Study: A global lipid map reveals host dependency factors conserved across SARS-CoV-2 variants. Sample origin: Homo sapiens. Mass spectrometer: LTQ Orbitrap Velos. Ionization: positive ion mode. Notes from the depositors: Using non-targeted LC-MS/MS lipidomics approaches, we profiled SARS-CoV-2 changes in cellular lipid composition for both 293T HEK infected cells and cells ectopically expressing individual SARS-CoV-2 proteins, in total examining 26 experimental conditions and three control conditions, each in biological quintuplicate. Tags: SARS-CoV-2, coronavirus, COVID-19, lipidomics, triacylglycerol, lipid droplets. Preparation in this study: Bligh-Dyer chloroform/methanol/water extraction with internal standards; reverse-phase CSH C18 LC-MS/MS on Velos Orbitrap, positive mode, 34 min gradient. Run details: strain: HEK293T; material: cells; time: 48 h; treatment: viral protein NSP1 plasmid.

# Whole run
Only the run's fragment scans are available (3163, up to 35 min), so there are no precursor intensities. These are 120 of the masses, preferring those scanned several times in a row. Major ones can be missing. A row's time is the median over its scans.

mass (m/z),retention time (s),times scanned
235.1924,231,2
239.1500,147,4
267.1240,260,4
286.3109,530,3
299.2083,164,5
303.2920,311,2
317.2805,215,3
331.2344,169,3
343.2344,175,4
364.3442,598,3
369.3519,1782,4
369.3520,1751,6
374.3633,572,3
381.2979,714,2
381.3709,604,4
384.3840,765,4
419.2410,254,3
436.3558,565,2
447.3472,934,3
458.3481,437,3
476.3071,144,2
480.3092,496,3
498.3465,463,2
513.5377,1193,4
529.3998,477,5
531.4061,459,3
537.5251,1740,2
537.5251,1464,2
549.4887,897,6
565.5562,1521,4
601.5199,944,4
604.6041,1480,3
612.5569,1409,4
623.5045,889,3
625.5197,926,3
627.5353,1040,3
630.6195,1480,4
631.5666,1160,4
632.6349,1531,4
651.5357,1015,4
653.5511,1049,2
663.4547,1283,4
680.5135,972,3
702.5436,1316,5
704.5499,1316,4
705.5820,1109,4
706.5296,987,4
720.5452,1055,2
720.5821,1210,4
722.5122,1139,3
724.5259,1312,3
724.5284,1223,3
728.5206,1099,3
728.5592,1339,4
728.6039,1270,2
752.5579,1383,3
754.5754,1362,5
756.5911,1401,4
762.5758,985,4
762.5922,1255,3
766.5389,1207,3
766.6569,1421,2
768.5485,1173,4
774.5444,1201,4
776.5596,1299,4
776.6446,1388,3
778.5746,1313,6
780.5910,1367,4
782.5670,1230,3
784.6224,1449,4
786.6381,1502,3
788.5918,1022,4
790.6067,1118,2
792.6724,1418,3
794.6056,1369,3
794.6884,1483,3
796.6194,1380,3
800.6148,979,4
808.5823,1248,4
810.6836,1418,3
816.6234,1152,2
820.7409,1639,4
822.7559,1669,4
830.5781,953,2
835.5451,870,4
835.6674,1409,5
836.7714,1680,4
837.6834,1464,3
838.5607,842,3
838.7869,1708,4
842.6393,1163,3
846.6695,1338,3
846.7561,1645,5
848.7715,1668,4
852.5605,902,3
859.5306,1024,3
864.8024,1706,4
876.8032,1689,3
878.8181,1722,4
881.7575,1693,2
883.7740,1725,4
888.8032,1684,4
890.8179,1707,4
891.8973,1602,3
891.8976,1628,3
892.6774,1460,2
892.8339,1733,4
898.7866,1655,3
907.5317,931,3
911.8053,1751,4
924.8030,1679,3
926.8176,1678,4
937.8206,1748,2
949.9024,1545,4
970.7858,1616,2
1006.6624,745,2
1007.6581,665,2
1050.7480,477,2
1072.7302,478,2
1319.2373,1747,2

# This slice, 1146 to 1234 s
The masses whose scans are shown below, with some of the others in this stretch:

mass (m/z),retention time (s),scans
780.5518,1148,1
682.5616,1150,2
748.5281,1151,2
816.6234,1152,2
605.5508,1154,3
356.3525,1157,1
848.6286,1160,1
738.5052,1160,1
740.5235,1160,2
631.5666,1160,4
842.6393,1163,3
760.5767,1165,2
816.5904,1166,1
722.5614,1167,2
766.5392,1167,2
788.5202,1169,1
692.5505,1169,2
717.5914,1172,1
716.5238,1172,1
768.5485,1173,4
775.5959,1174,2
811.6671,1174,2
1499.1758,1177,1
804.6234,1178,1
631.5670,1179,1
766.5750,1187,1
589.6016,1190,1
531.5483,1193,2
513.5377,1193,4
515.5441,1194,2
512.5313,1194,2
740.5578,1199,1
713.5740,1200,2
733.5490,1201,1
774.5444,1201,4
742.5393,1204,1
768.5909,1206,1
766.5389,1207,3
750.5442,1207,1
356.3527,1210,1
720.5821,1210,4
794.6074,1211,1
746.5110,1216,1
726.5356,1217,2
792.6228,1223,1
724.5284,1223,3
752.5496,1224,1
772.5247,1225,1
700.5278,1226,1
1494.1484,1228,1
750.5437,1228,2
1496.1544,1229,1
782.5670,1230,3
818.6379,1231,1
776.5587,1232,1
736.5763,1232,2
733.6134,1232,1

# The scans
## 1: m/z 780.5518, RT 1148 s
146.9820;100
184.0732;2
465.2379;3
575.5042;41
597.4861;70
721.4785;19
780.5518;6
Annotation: Likely formula C42H80NO8P ([M+Na]+, ion C42H80NNaO8P+). Likely class: Glycerophospholipids.
Assigned peaks:
  780.5518: C42H80NNaO8P+ precursor
  721.4785: C39H71NaO8P+ loss of C3H9N
  575.5042: C37H67O4+
  146.9820: C2H5NaO4P+

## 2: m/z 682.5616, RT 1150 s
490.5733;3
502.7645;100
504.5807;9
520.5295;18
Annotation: Likely inorganic or metal-containing ion.

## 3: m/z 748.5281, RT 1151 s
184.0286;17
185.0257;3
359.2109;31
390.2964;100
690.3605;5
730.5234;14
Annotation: Tentative composition C43H75NO7P+. A better scan would help confirm this.

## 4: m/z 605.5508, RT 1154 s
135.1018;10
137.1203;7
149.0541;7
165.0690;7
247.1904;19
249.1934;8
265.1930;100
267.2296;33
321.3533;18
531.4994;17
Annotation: Tentative composition C39H73O4+. A better scan would help confirm this.

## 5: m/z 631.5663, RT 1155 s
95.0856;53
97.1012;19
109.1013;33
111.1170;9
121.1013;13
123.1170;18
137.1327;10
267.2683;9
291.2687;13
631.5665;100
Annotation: Composition C41H75O4+; not identified further. Likely class: Glycerolipids.
Assigned peaks:
  631.5665: C41H75O4+ precursor
  291.2687: C20H35O+
  267.2683: C18H35O+
  137.1327: C10H17+
  123.1170: C9H15+
  121.1013: C9H13+
  111.1170: C8H15+
  109.1013: C8H13+
  97.1012: C7H13+
  95.0856: C7H11+

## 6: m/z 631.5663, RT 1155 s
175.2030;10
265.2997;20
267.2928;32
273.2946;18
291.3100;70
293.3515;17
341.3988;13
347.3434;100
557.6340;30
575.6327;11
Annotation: Tentative composition C41H75O4+. A better scan would help confirm this. Much of the strong signal is not assigned to this ion.

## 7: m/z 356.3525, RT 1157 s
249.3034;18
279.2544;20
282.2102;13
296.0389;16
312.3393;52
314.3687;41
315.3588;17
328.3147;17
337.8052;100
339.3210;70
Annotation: Composition C22H46NO2+; not identified further. Much of the strong signal is not assigned to this ion.

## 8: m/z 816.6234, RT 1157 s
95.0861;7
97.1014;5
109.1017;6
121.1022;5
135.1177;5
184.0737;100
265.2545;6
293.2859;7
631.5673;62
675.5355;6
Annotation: Fragments with one fitting formula: 109.1017 C8H13+, 95.0861 C7H11+. No confident formula. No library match.

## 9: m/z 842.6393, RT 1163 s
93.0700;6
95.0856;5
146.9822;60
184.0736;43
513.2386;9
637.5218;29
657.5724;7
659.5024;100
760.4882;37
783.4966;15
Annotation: Fragments with one fitting formula: 95.0856 C7H11+, 93.0700 C7H9+. No confident formula. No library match.

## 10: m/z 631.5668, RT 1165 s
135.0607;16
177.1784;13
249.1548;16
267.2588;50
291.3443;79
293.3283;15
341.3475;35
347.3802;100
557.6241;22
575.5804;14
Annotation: Composition C41H75O4+; not identified further. A better scan would help confirm this. Much of the strong signal is not assigned to this ion.

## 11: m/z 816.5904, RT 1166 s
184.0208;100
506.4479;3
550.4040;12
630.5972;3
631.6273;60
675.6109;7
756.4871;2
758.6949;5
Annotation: Tentative composition C48H83NO7P+. A better scan would help confirm this. Much of the strong signal is not assigned to this ion.

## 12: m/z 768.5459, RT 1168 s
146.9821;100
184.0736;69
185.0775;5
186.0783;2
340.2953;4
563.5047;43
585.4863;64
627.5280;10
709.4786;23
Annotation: Composition C43H77NO8P+; not identified further. What was isolated is the M+2 isotope of that ion.

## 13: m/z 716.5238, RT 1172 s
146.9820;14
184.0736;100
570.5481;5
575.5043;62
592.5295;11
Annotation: Composition C39H75NO8P+; not identified further. Likely class: Glycerophospholipids.
Assigned peaks:
  592.5295: C37H70NO4+
  575.5043: C37H67O4+
  570.5481: C35H72NO4+
  184.0736: C5H15NO4P+

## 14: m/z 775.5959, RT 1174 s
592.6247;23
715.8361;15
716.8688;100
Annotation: Tentative composition C42H84N2O8P+. A better scan would help confirm this. Much of the strong signal is not assigned to this ion.

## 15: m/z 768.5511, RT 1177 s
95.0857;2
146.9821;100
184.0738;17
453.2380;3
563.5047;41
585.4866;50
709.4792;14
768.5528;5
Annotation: Likely formula C41H80NO8P ([M+Na]+, ion C41H80NNaO8P+). Likely class: Glycerophospholipids.
Assigned peaks:
  768.5528: C41H80NNaO8P+ precursor
  709.4792: C38H71NaO8P+ loss of C3H9N
  585.4866: C36H66NaO4+
  563.5047: C36H67O4+
  146.9821: C2H5NaO4P+

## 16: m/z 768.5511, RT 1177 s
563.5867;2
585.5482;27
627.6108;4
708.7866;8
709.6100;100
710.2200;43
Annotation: Tentative composition C41H80NNaO8P+. A better scan would help confirm this. Much of the strong signal is not assigned to this ion.

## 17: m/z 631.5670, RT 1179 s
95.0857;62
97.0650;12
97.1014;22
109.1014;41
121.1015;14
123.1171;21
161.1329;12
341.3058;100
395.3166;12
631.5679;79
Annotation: Likely formula C41H76O5 ([M+H-H2O]+, ion C41H75O4+). Likely class: Glycerolipids.
Assigned peaks:
  631.5679: C41H75O4+ precursor
  395.3166: C24H43O4+
  341.3058: C21H41O3+
  161.1329: C12H17+
  123.1171: C9H15+
  121.1015: C9H13+
  109.1014: C8H13+
  97.1014: C7H13+
  97.0650: C6H9O+
  95.0857: C7H11+

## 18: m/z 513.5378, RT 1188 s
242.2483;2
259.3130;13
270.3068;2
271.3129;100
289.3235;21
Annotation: Likely inorganic or metal-containing ion. A better scan would help confirm this.

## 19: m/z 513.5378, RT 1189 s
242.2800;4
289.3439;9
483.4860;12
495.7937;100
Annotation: Likely inorganic or metal-containing ion. A better scan would help confirm this.

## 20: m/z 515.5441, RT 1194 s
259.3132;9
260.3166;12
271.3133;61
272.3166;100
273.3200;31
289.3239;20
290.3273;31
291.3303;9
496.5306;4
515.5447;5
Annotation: Likely inorganic or metal-containing ion. A better scan would help confirm this.

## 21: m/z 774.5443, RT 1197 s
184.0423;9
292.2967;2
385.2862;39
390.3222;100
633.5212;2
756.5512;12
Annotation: Tentative composition C45H77NO7P+. A better scan would help confirm this.

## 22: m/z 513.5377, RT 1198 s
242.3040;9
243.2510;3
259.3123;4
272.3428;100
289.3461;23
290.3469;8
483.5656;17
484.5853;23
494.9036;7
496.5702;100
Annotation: Likely inorganic or metal-containing ion. A better scan would help confirm this.

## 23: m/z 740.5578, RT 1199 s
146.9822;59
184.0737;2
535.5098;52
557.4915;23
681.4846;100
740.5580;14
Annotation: Tentatively the lipid PC O-32:1 (C40H80NO7P, [M+Na]+).
Assigned peaks:
  740.5580: C40H80NNaO7P+ precursor
  681.4846: C37H71NaO7P+ loss of C3H9N
  557.4915: C35H66NaO3+
  535.5098: C35H67O3+
  146.9822: C2H5NaO4P+

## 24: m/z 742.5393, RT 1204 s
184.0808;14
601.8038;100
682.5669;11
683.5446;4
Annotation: Tentative composition C41H77NO8P+. A better scan would help confirm this. Much of the strong signal is not assigned to this ion.

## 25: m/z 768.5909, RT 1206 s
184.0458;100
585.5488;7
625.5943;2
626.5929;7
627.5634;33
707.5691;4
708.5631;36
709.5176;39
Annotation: Tentative composition C44H83NO7P+.

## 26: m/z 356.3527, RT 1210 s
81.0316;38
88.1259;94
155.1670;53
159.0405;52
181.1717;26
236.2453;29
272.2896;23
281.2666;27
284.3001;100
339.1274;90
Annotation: Likely formula C22H45NO2 ([M+H]+, ion C22H46NO2+). Much of the strong signal is not assigned to this ion.

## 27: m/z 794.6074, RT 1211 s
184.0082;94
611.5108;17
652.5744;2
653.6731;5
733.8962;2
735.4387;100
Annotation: Tentative composition C46H85NO7P+. A better scan would help confirm this.

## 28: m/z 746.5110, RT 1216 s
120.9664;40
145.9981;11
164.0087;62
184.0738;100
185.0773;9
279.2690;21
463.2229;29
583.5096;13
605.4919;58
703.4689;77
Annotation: Tentative composition C41H74NNaO7P+. Likely class: Glycerophospholipids. A better scan would help confirm this.
Assigned peaks:
  703.4689: C39H69NaO7P+ loss of C2H5N
  583.5096: C39H67O3+
  463.2229: C23H37NaO6P+
  279.2690: C19H35O+
  164.0087: C2H8NNaO4P+
  145.9981: C2H6NNaO3P+

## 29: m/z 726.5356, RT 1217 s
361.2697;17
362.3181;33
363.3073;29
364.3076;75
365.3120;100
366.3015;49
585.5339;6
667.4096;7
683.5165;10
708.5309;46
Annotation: Tentative composition C41H75NO7P+. What was isolated is the M+2 isotope of that ion.

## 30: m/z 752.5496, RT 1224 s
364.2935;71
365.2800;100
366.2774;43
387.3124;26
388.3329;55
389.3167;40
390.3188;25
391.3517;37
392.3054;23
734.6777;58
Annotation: Tentative composition C43H77NO7P+. What was isolated is the M+2 isotope of that ion.

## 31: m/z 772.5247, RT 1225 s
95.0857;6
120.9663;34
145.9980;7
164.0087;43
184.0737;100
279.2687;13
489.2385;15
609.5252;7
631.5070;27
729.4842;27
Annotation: Tentative composition C43H76NNaO7P+. Likely class: Glycerophospholipids.
Assigned peaks:
  729.4842: C41H71NaO7P+ loss of C2H5N
  631.5070: C41H68NaO3+
  609.5252: C41H69O3+
  489.2385: C25H39NaO6P+
  279.2687: C19H35O+
  164.0087: C2H8NNaO4P+
  145.9980: C2H6NNaO3P+
  95.0857: C7H11+

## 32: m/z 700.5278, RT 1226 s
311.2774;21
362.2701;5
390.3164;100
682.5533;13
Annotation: Tentative composition C39H75NO7P+. A better scan would help confirm this.

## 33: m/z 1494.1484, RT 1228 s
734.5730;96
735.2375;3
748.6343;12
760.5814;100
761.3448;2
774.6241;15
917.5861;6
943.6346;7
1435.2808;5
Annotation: Tentative composition C80H164N2NaO16P2+. This ion alone may not settle the call. Much of the strong signal is not assigned to this ion.

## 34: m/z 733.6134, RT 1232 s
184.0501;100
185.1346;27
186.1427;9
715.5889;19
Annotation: Tentative composition C41H84N2O6P+. What was isolated is the M+2 isotope of that ion.

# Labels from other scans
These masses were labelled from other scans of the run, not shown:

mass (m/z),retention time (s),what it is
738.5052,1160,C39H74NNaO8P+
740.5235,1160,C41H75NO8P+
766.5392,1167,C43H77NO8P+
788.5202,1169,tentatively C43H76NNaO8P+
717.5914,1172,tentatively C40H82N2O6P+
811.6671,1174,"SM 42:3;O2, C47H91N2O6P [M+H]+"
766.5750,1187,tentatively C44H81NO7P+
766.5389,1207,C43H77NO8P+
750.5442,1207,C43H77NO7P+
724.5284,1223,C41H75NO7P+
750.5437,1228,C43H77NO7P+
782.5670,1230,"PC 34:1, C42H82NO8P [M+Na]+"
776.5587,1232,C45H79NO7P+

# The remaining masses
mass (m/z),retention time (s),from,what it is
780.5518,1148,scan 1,probably C42H80NO8P [M+Na]+
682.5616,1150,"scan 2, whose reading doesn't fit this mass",not assigned
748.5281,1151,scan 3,tentatively C43H75NO7P+
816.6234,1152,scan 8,not assigned
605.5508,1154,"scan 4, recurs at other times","tentatively C39H73O4+ (perhaps background, or a peak's tail)"
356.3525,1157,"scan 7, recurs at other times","probably C22H46NO2+ (the spectrum may be mixed) (perhaps background, or a peak's tail)"
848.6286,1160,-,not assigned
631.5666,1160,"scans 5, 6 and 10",C41H75O4+
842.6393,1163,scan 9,not assigned
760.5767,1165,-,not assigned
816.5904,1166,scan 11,tentatively C48H83NO7P+ (the spectrum may be mixed)
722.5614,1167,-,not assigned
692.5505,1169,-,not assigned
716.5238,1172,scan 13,C39H75NO8P+
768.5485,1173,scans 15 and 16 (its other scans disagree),probably C41H80NO8P [M+Na]+
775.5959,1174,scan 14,tentatively C42H84N2O8P+ (the spectrum may be mixed)
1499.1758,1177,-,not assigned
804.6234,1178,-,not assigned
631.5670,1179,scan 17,probably C41H76O5 [M+H-H2O]+
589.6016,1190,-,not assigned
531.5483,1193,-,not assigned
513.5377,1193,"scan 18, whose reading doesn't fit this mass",not assigned
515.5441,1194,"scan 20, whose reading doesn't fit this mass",not assigned
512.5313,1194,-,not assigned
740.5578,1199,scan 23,"tentatively PC O-32:1, C40H80NO7P [M+Na]+"
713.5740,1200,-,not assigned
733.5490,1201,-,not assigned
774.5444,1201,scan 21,tentatively C45H77NO7P+
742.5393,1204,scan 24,tentatively C41H77NO8P+ (the spectrum may be mixed)
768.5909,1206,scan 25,tentatively C44H83NO7P+
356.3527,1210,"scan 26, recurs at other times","probably C22H45NO2 [M+H]+ (the spectrum may be mixed) (perhaps background, or a peak's tail)"
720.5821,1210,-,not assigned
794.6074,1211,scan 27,tentatively C46H85NO7P+
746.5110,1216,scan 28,tentatively C41H74NNaO7P+
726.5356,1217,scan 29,perhaps an isotope peak of C41H75NO7P+
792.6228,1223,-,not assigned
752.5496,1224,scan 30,perhaps an isotope peak of C43H77NO7P+
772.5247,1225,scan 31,tentatively C43H76NNaO7P+
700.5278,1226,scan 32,tentatively C39H75NO7P+
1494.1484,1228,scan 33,tentatively C80H164N2NaO16P2+ (the spectrum may be mixed)
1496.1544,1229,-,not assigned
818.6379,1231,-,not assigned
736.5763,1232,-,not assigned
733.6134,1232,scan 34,perhaps an isotope peak of C41H84N2O6P+